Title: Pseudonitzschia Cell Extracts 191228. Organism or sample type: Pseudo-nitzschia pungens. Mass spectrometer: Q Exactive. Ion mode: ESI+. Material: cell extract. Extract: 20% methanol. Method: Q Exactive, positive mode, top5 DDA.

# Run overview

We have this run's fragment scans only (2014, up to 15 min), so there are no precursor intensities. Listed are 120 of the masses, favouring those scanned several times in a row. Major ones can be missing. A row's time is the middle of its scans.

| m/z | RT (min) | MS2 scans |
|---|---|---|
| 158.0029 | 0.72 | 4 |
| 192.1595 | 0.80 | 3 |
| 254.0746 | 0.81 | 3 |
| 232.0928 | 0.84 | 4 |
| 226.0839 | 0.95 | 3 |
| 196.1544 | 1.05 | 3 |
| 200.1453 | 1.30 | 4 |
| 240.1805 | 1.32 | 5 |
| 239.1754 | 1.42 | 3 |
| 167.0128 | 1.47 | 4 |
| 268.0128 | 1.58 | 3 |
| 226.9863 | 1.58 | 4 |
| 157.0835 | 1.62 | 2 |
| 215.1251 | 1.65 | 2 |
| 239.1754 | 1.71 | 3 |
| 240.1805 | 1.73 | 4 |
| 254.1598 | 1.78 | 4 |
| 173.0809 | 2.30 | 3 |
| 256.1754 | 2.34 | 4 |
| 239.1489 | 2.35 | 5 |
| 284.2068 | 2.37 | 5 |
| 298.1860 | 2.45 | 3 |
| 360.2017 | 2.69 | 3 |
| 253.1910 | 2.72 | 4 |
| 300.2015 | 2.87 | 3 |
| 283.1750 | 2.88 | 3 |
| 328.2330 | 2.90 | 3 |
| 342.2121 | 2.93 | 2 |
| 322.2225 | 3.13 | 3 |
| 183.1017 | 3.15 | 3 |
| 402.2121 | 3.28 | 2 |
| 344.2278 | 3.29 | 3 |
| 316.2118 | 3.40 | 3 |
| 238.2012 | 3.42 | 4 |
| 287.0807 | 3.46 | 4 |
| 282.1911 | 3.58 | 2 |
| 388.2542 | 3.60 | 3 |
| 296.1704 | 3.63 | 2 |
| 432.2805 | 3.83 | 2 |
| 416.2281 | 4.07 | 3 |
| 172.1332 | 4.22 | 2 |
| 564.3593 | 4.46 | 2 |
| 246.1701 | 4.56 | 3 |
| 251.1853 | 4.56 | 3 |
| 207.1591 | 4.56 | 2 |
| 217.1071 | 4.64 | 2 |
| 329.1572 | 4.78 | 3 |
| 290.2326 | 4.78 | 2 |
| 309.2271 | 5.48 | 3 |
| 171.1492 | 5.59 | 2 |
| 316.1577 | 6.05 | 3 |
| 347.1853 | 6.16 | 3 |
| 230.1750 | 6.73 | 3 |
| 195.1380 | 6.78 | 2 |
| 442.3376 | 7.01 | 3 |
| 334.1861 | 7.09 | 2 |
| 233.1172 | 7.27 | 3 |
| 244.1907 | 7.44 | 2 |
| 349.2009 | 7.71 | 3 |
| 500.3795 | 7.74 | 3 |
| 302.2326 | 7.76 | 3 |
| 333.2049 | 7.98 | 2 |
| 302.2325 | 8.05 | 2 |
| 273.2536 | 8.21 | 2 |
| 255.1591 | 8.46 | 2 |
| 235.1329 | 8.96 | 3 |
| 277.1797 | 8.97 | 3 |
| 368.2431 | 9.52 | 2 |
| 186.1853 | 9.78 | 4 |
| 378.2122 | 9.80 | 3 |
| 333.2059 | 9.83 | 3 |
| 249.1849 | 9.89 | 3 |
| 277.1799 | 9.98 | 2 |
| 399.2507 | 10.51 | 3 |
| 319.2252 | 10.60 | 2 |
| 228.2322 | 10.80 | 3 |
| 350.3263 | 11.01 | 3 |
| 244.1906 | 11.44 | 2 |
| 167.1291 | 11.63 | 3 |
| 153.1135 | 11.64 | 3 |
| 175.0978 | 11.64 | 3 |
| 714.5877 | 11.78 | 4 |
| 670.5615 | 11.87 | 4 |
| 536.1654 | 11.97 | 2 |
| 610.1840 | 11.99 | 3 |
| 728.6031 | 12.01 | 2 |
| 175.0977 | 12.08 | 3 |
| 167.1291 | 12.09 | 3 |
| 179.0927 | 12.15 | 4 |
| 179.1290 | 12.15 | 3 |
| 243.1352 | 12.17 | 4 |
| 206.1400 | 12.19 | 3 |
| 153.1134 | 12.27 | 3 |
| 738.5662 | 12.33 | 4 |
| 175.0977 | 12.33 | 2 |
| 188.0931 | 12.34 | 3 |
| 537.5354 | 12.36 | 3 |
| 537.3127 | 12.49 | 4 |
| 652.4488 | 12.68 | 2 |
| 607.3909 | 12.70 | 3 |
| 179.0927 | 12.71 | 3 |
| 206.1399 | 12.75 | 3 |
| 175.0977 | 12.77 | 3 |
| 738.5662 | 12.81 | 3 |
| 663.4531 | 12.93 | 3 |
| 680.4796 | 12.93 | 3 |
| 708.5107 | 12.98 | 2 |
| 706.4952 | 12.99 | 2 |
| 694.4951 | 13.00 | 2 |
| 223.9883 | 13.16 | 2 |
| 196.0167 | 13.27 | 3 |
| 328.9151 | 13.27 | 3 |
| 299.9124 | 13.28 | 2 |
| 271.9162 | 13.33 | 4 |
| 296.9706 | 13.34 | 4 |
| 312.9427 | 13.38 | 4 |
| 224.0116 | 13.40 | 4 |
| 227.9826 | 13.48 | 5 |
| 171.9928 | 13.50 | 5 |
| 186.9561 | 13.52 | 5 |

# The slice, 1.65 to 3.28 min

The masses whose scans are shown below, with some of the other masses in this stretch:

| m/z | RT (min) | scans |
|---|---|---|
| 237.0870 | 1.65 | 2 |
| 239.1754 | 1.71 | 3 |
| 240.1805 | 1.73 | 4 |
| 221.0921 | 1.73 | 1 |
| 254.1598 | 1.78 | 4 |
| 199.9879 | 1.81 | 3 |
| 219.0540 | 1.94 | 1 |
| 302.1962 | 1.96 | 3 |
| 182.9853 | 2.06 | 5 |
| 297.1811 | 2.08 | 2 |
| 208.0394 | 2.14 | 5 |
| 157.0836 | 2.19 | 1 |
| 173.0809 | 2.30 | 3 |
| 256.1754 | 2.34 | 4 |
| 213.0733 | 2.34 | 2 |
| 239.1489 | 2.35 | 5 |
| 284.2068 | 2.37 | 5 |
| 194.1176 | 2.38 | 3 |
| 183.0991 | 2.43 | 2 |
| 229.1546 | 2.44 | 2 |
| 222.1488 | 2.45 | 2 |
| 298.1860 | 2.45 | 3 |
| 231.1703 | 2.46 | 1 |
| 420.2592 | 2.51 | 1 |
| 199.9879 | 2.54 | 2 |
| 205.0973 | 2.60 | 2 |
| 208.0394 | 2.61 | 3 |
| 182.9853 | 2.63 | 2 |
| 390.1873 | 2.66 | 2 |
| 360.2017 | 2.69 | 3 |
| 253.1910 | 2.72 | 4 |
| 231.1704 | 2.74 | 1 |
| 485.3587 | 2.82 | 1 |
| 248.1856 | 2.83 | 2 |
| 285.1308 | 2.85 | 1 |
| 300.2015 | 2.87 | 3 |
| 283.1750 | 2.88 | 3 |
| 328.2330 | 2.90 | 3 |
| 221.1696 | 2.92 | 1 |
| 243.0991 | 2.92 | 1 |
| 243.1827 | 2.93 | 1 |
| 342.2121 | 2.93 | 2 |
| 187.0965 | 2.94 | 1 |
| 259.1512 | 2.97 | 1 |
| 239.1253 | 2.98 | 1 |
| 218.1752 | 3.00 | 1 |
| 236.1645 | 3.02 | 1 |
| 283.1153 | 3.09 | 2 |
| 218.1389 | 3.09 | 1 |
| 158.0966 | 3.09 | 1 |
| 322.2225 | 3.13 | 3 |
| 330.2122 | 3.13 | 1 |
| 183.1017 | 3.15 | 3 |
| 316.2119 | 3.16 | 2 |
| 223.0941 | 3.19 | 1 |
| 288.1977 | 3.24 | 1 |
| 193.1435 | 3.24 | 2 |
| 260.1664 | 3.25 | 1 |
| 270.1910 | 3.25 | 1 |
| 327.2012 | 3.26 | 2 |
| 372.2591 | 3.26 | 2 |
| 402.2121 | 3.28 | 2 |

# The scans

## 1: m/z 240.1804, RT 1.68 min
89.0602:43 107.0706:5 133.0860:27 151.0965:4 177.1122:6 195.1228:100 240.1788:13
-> [M+NH4]+ of C10H22O5, probably 3,6,9,12-Tetraoxatetradecan-1-ol, CCOCCOCCOCCOCCO. Likely class: Organooxygen compounds.
Annotated peaks:
89.0602: C4H9O2+
107.0706: C4H11O3+ (piece *OCCOCCO)
151.0965: C6H15O4+ (piece *OCCOCCOCCO)
177.1122: C8H17O4+
195.1228: C8H19O5+ (loss of C2H7N)
240.1788: C10H26NO5+ (precursor)
Structure candidates for C10H22O5 [M+NH4]+, most likely first:
3,6,9,12-Tetraoxatetradecan-1-ol, CCOCCOCCOCCOCCO 0.73
something else 0.27

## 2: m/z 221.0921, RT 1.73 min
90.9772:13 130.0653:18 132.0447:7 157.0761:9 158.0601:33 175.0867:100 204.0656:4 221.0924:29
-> Tentatively Oxindolylalanine, NC(CC1C(=O)Nc2ccccc21)C(=O)O (C11H12N2O3, [M+H]+). Likely class: Indoles and derivatives.
Annotated peaks:
130.0653: C9H8N+ (loss of C2H5NO3)
132.0447: C8H6NO+ (loss of C3H7NO2)
157.0761: C10H9N2+ (loss of CH2O2 + H2O)
158.0601: C10H8NO+ (loss of CH5NO2)
175.0867: C10H11N2O+ (loss of CH2O2)
204.0656: C11H10NO3+ (loss of NH3)
221.0924: C11H13N2O3+ (precursor)
Structure candidates for C11H12N2O3 [M+H]+, most likely first:
Oxindolylalanine, NC(CC1C(=O)Nc2ccccc21)C(=O)O 0.64
O=C(O)C1CC2c3ccccc3NOC2N1 0.04
2-(3-amino-2-oxo-3,4-dihydro-1H-quinolin-4-yl)acetic acid, NC1C(=O)Nc2ccccc2C1CC(=O)O 0.04
O=C(O)C1CC2(O)c3ccccc3NC2N1 0.03
something else 0.25

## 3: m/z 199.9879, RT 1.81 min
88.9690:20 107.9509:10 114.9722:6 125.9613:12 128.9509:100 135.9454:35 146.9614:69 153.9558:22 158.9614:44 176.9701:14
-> Likely inorganic or metal-containing ion.

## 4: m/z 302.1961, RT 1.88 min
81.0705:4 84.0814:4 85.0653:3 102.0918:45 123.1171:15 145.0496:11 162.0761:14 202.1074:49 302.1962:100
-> Tentatively CC1(C)CC(O)CC(C)(C)N1CCOC(=O)CCC(=O)O (C15H27NO5, [M+H]+).
Annotated peaks:
81.0705: C6H9+
84.0814: C5H10N+
85.0653: C5H9O+
102.0918: C5H12NO+
123.1171: C9H15+ (loss of C6H13NO5)
145.0496: C6H9O4+ (loss of C9H19NO)
162.0761: C6H12NO4+ (loss of C9H16O)
202.1074: C9H16NO4+ (loss of C6H12O)
302.1962: C15H28NO5+ (precursor)
Structure candidates for C15H27NO5 [M+H]+, most likely first:
CC1(C)CC(O)CC(C)(C)N1CCOC(=O)CCC(=O)O 0.59
CC1(C)CC(OC(=O)CCC(=O)O)CC(C)(C)N1CCO 0.05
something else 0.36

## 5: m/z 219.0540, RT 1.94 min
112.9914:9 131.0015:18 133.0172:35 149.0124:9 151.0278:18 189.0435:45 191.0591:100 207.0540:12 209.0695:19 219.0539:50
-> Reads as calcium adduct ion (CaC7H15O5+).

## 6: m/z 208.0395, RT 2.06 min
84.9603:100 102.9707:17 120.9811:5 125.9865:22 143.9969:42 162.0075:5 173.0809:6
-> Reads as calcium adduct ion (CaC7H10N3O2+).

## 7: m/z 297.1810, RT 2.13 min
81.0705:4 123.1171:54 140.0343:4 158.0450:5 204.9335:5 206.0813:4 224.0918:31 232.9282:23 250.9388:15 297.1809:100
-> Best ion formula, uncertain: C15H25N2O4+. This spectrum alone may not be enough to confirm it.
Annotated peaks:
81.0705: C6H9+
123.1171: C9H15+ (loss of C6H10N2O4)
140.0343: C6H6NO3+ (loss of C9H19NO)
158.0450: C6H8NO4+ (loss of C9H17N)
224.0918: C11H14NO4+ (loss of C4H11N)
297.1809: C15H25N2O4+ (precursor)

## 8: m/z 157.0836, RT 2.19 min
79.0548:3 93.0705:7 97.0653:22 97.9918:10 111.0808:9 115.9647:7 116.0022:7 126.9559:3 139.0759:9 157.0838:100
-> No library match. Formula: undetermined.

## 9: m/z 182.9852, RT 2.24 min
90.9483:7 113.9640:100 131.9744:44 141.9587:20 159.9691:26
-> Likely inorganic or metal-containing ion.

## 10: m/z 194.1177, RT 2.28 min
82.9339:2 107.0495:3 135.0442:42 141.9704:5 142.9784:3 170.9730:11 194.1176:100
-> Best ion formula, uncertain: C11H16NO2+. This spectrum alone may not be enough to confirm it.
Annotated peaks:
107.0495: C7H7O+ (loss of C4H9NO)
135.0442: C8H7O2+ (loss of C3H9N)
194.1176: C11H16NO2+ (precursor)

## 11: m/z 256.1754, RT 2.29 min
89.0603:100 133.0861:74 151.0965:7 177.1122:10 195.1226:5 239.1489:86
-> [M+NH4]+ of C10H22O6: pentaethylene glycol, OCCOCCOCCOCCOCCO. Likely class: Organooxygen compounds.
Annotated peaks:
89.0603: C4H9O2+ (piece *CCOCCO)
133.0861: C6H13O3+ (piece *CCOCCOCCO)
151.0965: C6H15O4+ (piece *OCCOCCOCCO)
177.1122: C8H17O4+ (piece *CCOCCOCCOCCO)
195.1226: C8H19O5+ (piece *OCCOCCOCCOCCO)
239.1489: C10H23O6+ (loss of NH3)
Structure candidates for C10H22O6 [M+NH4]+, most likely first:
pentaethylene glycol, OCCOCCOCCOCCOCCO 0.91
something else 0.09

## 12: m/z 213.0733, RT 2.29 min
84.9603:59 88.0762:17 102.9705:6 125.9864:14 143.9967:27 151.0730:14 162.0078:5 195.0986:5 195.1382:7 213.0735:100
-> Best ion formula, uncertain: C8H14NaO5+. This spectrum alone may not be enough to confirm it.

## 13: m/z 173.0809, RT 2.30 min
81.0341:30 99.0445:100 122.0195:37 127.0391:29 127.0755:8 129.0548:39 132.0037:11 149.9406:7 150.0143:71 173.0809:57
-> Ion formula C8H13O4+; adduct and structure open.
Annotated peaks:
81.0341: C5H5O+ (loss of C3H8O3)
99.0445: C5H7O2+ (loss of C3H6O2)
127.0391: C6H7O3+ (loss of C2H6O)
127.0755: C7H11O2+ (loss of CH2O2)
129.0548: C6H9O3+ (loss of C2H4O)
173.0809: C8H13O4+ (precursor)

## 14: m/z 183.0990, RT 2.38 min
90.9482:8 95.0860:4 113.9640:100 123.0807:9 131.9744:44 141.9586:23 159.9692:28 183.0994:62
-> Likely inorganic or metal-containing ion. This scan alone may not settle the call.

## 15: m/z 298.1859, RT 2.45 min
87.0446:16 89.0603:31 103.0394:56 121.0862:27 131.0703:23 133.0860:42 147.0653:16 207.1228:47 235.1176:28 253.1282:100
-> Likely formula C12H24O7 ([M+NH4]+, ion C12H28NO7+). Likely class: Carboxylic acids and derivatives.
Annotated peaks:
87.0446: C4H7O2+
89.0603: C4H9O2+
103.0394: C4H7O3+
121.0862: C5H13O3+ (loss of C7H15NO4)
131.0703: C6H11O3+
133.0860: C6H13O3+ (loss of C6H15NO4)
147.0653: C6H11O4+
207.1228: C9H19O5+ (loss of C3H9NO2)
235.1176: C10H19O6+
253.1282: C10H21O7+ (loss of C2H7N)
Structure candidates for C12H24O7 [M+NH4]+, most likely first:
CCOC(=O)COCCOCCOCCOCCO 0.48
something else 0.52

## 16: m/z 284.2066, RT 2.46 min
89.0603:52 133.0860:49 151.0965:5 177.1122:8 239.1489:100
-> Tentatively 3,6,9,12,15-Pentaoxaheptadecan-1-ol, CCOCCOCCOCCOCCOCCO (C12H26O6, [M+NH4]+). Likely class: Organooxygen compounds.
Annotated peaks:
89.0603: C4H9O2+
133.0860: C6H13O3+
151.0965: C6H15O4+ (loss of C6H15NO2)
239.1489: C10H23O6+ (loss of C2H7N)
Structure candidates for C12H26O6 [M+NH4]+, most likely first:
3,6,9,12,15-Pentaoxaheptadecan-1-ol, CCOCCOCCOCCOCCOCCO 0.55
something else 0.45

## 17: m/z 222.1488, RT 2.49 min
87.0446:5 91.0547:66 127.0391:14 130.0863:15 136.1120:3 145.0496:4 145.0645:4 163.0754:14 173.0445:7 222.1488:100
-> Ion formula C13H20NO2+; adduct and structure open.
Annotated peaks:
87.0446: C4H7O2+ (loss of C9H13N)
91.0547: C7H7+ (loss of C6H13NO2)
130.0863: C6H12NO2+ (loss of C7H8)
136.1120: C9H14N+ (loss of C4H6O2)
145.0645: C10H9O+
163.0754: C10H11O2+ (loss of C3H9N)
222.1488: C13H20NO2+ (precursor)

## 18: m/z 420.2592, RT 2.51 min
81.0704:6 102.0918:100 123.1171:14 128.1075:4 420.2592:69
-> Formula only (level 4): ion C20H38NO8+; adduct uncertain.
Annotated peaks:
81.0704: C6H9+
123.1171: C9H15+
420.2592: C20H38NO8+ (precursor)

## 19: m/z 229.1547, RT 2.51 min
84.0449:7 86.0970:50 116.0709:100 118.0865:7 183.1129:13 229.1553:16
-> [M+H]+ of C11H20N2O3; a weak lead is H-Ile-Pro-OH, CCC(C)C(N)C(=O)N1CCCC1C(=O)O or something close to it. Likely class: Carboxylic acids and derivatives.
Annotated peaks:
84.0449: C4H6NO+ (loss of C7H15NO2)
86.0970: C5H12N+ (loss of C6H9NO3)
116.0709: C5H10NO2+ (loss of C6H11NO)
118.0865: C5H12NO2+ (loss of C6H9NO)
183.1129: C9H15N2O2+ (loss of C2H6O)
229.1553: C11H21N2O3+ (precursor)
Structure candidates for C11H20N2O3 [M+H]+, most likely first:
H-Ile-Pro-OH, CCC(C)C(N)C(=O)N1CCCC1C(=O)O 0.18
Leucylproline, CC(C)CC(N)C(=O)N1CCCC1C(=O)O 0.14
something else 0.68

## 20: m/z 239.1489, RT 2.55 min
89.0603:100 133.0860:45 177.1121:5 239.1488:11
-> This mass peaks at the same time as that of scan 11, and the two masses fit one molecule, C10H22O6, as [M+NH4]+ there and [M+H]+ here. That would make the ion C10H23O6+.
Annotated peaks:
89.0603: C4H9O2+ (loss of C6H14O4)
133.0860: C6H13O3+ (loss of C4H10O3)
177.1121: C8H17O4+ (loss of C2H6O2)
239.1488: C10H23O6+ (precursor)

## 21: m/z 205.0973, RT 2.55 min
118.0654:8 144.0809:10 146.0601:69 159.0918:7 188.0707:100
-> Putatively Tryptophan (C11H12N2O2, [M+H]+): NC(Cc1c[nH]c2ccccc12)C(=O)O Ambiguous: O=C(O)CNCc1c[nH]c2ccccc12 fits too. Compound class: Indoles and derivatives.
Annotated peaks:
118.0654: C8H8N+ (loss of C3H5NO2)
144.0809: C10H10N+ (loss of CH3NO2)
146.0601: C9H8NO+ (loss of C2H5NO)
159.0918: C10H11N2+ (loss of CH2O2)
188.0707: C11H10NO2+ (loss of NH3)

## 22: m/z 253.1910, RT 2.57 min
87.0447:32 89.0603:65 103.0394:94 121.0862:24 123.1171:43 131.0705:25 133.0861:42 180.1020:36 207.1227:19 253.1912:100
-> Ion formula C14H25N2O2+; adduct and structure open. This scan alone may not settle the call.

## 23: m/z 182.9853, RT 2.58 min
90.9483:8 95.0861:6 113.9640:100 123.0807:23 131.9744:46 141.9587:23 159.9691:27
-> Likely inorganic or metal-containing ion. This scan alone may not settle the call.

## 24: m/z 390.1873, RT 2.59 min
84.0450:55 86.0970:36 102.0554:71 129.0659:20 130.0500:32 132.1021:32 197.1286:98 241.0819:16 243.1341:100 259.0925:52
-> Likely formula C16H27N3O8 ([M+H]+, ion C16H28N3O8+).
Annotated peaks:
84.0450: C4H6NO+
86.0970: C5H12N+
102.0554: C4H8NO2+
129.0659: C5H9N2O2+
130.0500: C5H8NO3+
132.1021: C6H14NO2+
197.1286: C10H17N2O2+ (loss of C6H11NO6)
241.0819: C10H13N2O5+ (loss of C6H15NO3)
243.1341: C11H19N2O4+ (loss of C5H9NO4)
259.0925: C10H15N2O6+ (loss of C6H13NO2)

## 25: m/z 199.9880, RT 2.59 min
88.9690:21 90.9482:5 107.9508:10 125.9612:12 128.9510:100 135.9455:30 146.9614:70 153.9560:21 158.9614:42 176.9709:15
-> Likely inorganic or metal-containing ion.

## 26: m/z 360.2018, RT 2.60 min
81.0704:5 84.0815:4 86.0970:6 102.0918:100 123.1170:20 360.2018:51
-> Likely formula C17H29NO7 ([M+H]+, ion C17H30NO7+).
Annotated peaks:
81.0704: C6H9+
84.0815: C5H10N+
86.0970: C5H12N+
102.0918: C5H12NO+
123.1170: C9H15+
360.2018: C17H30NO7+ (precursor)
Structure candidates for C17H29NO7 [M+H]+, most likely first:
CC1(C)CC(OC(=O)CC(CC(=O)O)C(=O)O)CC(C)(C)N1CCO (in silico) 0.13
something else 0.87

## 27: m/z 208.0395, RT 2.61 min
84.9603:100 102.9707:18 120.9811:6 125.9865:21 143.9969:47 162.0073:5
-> Reads as calcium adduct ion (CaC7H10N3O2+).

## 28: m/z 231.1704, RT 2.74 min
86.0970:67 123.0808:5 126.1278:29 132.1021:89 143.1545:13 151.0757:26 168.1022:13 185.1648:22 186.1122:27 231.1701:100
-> Likely formula C11H22N2O3 ([M+H]+, ion C11H23N2O3+). Likely class: Carboxylic acids and derivatives.
Annotated peaks:
86.0970: C5H12N+ (loss of C6H11NO3)
123.0808: C8H11O+
126.1278: C8H16N+ (loss of C3H7NO3)
132.1021: C6H14NO2+ (loss of C5H9NO)
143.1545: C8H19N2+ (loss of C3H4O3)
168.1022: C9H14NO2+
185.1648: C10H21N2O+ (loss of CH2O2)
186.1122: C9H16NO3+ (loss of C2H7N)
231.1701: C11H23N2O3+ (precursor)
Structure candidates for C11H22N2O3 [M+H]+, most likely first:
Valylleucine, CC(C)CC(NC(=O)C(N)C(C)C)C(=O)O 0.24
ValylIsoleucine, CCC(C)C(NC(=O)C(N)C(C)C)C(=O)O 0.17
something else 0.59

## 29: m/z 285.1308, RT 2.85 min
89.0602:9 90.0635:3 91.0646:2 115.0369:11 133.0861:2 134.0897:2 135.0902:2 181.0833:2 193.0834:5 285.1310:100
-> Likely formula C12H22O6 ([M+Na]+, ion C12H22NaO6+).
Annotated peaks:
89.0602: C4H9O2+ (loss of C8H13NaO4)
115.0369: C3H8NaO3+ (loss of C9H14O3)
133.0861: C6H13O3+ (loss of C6H9NaO3)
181.0833: C8H14NaO3+ (loss of C4H8O3)
193.0834: C9H14NaO3+ (loss of C3H8O3)
285.1310: C12H22NaO6+ (precursor)

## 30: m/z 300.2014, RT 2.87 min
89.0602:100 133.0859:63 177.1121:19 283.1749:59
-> [M+NH4]+ of C12H26O7: Hexaethylene glycol, OCCOCCOCCOCCOCCOCCO. Likely class: Organooxygen compounds.
Annotated peaks:
89.0602: C4H9O2+ (piece *CCOCCO)
133.0859: C6H13O3+ (piece *CCOCCOCCO)
283.1749: C12H27O7+ (loss of NH3)
Structure candidates for C12H26O7 [M+NH4]+, most likely first:
Hexaethylene glycol, OCCOCCOCCOCCOCCOCCO 0.95
something else 0.05

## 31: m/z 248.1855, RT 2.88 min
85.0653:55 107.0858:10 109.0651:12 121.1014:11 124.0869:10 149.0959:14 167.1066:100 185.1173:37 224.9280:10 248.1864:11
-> Likely formula C12H22O4 ([M+NH4]+, ion C12H26NO4+).
Annotated peaks:
85.0653: C5H9O+ (loss of C7H17NO3)
107.0858: C8H11+
109.0651: C7H9O+
121.1014: C9H13+
149.0959: C10H13O+
167.1066: C10H15O2+
185.1173: C10H17O3+
248.1864: C12H26NO4+ (precursor)

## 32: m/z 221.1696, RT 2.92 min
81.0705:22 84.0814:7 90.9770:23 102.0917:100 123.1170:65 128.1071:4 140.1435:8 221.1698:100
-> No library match. Formula: undetermined. Fragments with one fitting formula: 102.0917 C5H12NO+.

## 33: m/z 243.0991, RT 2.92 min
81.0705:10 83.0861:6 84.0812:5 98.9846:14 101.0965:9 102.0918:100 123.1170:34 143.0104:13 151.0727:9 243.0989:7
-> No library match. Formula: undetermined. Fragments with one fitting formula: 123.1170 C9H15+, 102.0918 C5H12NO+, 101.0965 C6H13O+, 83.0861 C6H11+, 81.0705 C6H9+.

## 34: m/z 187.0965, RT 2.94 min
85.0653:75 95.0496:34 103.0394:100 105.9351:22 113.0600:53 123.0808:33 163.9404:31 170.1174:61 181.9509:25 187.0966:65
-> Ion formula C9H15O4+; adduct and structure open.
Annotated peaks:
85.0653: C5H9O+ (loss of C4H6O3)
95.0496: C6H7O+ (loss of C3H8O3)
103.0394: C4H7O3+ (loss of C5H8O)
113.0600: C6H9O2+ (loss of C3H6O2)
123.0808: C8H11O+ (loss of CH2O2 + H2O)
187.0966: C9H15O4+ (precursor)

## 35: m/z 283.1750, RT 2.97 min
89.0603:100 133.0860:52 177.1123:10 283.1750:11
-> Elutes with scan 30, and the two masses fit one molecule, C12H26O7, as [M+NH4]+ there and [M+H]+ here. [M+H]+, C12H26O7, C(CO)OCCOCCOCCOCCOCCO, Hexaethylene glycol [level 2]. Belongs to Organooxygen compounds.
Annotated peaks:
89.0603: C4H9O2+ (piece *CCOCCO)
133.0860: C6H13O3+ (piece *CCOCCOCCO)
177.1123: C8H17O4+ (piece *CCOCCOCCOCCO)
283.1750: C12H27O7+ (precursor)

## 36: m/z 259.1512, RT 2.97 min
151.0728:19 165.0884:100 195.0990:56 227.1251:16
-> Likely formula C9H18N6O3 ([M+H]+, ion C9H19N6O3+). Likely class: Triazines.
Annotated peaks:
165.0884: C6H9N6+
195.0990: C7H11N6O+
227.1251: C8H15N6O2+ (loss of CH4O)
Structure candidates for C9H18N6O3 [M+H]+, most likely first:
COCNc1nc(NCOC)nc(NCOC)n1 0.45
COCNc1nc(N)nc(N(COC)COC)n1 0.24
something else 0.31

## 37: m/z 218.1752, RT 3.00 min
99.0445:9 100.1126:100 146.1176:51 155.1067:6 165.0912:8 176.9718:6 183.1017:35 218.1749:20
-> Likely formula C11H23NO3 ([M+H]+, ion C11H24NO3+). Likely class: Carboxylic acids and derivatives.
Annotated peaks:
99.0445: C5H7O2+
100.1126: C6H14N+ (loss of C5H10O3)
146.1176: C7H16NO2+ (loss of C4H8O)
155.1067: C9H15O2+
218.1749: C11H24NO3+ (precursor)

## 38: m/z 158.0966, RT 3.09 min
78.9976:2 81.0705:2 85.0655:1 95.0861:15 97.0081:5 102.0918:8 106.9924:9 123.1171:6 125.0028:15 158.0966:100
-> Best ion formula, uncertain: C11H12N+.

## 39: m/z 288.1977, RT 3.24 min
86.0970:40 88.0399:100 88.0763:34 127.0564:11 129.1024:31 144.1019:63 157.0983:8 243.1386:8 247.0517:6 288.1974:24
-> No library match. Formula: undetermined. Fragments with one fitting formula: 144.1019 C7H14NO2+, 88.0763 C4H10NO+, 88.0399 C3H6NO2+, 86.0970 C5H12N+. Often a marker: 86.0970 (leucine or isoleucine immonium); isomers are possible.

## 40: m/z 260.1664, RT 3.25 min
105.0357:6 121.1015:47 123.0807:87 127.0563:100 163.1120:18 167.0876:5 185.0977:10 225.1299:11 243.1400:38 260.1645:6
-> Best ion formula, uncertain: C16H22NO2+.

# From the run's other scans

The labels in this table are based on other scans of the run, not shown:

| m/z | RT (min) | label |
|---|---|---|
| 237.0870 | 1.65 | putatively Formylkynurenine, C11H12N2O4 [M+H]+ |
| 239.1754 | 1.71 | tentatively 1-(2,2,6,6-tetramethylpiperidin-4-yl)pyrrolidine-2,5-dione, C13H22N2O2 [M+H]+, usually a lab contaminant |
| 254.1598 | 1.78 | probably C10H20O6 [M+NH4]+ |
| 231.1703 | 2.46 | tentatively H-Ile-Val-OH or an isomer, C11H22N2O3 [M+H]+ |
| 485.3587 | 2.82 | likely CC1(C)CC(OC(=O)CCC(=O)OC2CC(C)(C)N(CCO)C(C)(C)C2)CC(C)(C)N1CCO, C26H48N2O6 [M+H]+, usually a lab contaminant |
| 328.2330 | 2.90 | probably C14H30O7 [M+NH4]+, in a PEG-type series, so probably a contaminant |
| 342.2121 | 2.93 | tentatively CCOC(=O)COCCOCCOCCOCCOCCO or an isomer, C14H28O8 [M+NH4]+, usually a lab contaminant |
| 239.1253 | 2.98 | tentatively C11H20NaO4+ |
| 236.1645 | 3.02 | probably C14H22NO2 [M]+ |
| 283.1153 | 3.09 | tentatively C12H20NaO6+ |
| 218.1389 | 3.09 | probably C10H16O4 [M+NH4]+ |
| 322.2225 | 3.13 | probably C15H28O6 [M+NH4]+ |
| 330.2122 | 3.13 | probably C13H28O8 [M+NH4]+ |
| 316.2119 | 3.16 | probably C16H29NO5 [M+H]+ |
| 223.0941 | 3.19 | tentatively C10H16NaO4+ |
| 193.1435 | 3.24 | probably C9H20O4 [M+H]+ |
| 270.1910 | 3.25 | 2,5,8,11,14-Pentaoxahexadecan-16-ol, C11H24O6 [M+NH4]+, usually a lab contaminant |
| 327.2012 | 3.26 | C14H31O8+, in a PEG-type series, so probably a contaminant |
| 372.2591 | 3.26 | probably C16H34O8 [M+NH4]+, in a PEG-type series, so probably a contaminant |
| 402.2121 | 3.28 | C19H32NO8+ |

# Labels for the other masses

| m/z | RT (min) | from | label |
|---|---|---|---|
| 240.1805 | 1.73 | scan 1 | likely 3,6,9,12-Tetraoxatetradecan-1-ol, C10H22O5 [M+NH4]+, usually a lab contaminant |
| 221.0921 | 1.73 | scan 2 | tentatively Oxindolylalanine, C11H12N2O3 [M+H]+ |
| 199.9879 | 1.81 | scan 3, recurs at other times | probably an inorganic or metal-containing ion (perhaps background, or a peak's tail) |
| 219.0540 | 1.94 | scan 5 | probably a calcium adduct ion |
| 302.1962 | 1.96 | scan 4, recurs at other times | tentatively CC1(C)CC(O)CC(C)(C)N1CCOC(=O)CCC(=O)O, C15H27NO5 [M+H]+, usually a lab contaminant (perhaps background, or a peak's tail) |
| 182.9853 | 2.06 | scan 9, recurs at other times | probably an inorganic or metal-containing ion (perhaps background, or a peak's tail) |
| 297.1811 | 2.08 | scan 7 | tentatively C15H25N2O4+ |
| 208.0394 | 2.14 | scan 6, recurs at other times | probably a calcium adduct ion (perhaps background, or a peak's tail) |
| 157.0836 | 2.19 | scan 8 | unknown |
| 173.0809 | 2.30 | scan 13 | C8H13O4+ |
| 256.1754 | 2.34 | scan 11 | pentaethylene glycol, C10H22O6 [M+NH4]+, usually a lab contaminant |
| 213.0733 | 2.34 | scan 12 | tentatively C8H14NaO5+ |
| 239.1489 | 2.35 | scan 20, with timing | probably [M+H]+ of the molecule that gives 256.1754 (pentaethylene glycol), usually a lab contaminant |
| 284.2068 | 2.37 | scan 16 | tentatively 3,6,9,12,15-Pentaoxaheptadecan-1-ol, C12H26O6 [M+NH4]+, usually a lab contaminant |
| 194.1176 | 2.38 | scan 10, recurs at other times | tentatively C11H16NO2+ (perhaps background, or a peak's tail) |
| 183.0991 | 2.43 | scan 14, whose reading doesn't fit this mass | unknown |
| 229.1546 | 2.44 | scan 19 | tentatively H-Ile-Pro-OH or an isomer, C11H20N2O3 [M+H]+ |
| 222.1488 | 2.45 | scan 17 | C13H20NO2+ |
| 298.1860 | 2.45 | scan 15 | probably C12H24O7 [M+NH4]+ |
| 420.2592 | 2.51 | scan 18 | C20H38NO8+ |
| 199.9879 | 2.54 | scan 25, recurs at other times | probably an inorganic or metal-containing ion (perhaps background, or a peak's tail) |
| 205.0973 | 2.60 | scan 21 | putatively Tryptophan or an isomer, C11H12N2O2 [M+H]+ |
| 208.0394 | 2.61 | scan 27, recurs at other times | probably a calcium adduct ion (perhaps background, or a peak's tail) |
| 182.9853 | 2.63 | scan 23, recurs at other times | probably an inorganic or metal-containing ion (perhaps background, or a peak's tail) |
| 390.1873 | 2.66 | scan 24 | probably C16H27N3O8 [M+H]+ |
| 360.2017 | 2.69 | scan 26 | probably C17H29NO7 [M+H]+ |
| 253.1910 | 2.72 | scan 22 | probably C14H25N2O2+ |
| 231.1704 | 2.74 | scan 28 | probably C11H22N2O3 [M+H]+ |
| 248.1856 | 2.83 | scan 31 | probably C12H22O4 [M+NH4]+ |
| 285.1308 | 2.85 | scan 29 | probably C12H22O6 [M+Na]+ |
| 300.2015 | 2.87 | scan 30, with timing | probably [M+NH4]+ of the molecule that gives 283.1750 (putatively Hexaethylene glycol), usually a lab contaminant |
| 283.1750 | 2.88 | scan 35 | putatively Hexaethylene glycol, C12H26O7 [M+H]+, usually a lab contaminant |
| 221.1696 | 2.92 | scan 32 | unknown |
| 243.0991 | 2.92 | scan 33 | unknown |
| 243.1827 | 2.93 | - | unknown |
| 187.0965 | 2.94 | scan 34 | C9H15O4+ |
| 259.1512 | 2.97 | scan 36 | probably C9H18N6O3 [M+H]+ |
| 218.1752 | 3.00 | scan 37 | probably C11H23NO3 [M+H]+ |
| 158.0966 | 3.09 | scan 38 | tentatively C11H12N+ |
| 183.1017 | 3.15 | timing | probably [M+H-H2O]+ of the molecule that gives 218.1389 (C10H16O4) |
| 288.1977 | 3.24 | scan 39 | unknown |
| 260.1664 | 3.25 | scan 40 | tentatively C16H22NO2+ |

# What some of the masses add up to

- At 2.34 min, 2 masses probably come from one molecule, pentaethylene glycol (C10H22O6), usually a lab contaminant: 256.1754 [M+NH4]+ and 239.1489 [M+H]+.
- At 2.88 min, 2 masses probably come from one molecule, putatively Hexaethylene glycol (C12H26O7), usually a lab contaminant: 283.1750 [M+H]+ and 300.2015 [M+NH4]+.
- At 3.09 min, 2 masses probably come from one molecule, C10H16O4: 218.1389 [M+NH4]+ and 183.1017 [M+H-H2O]+.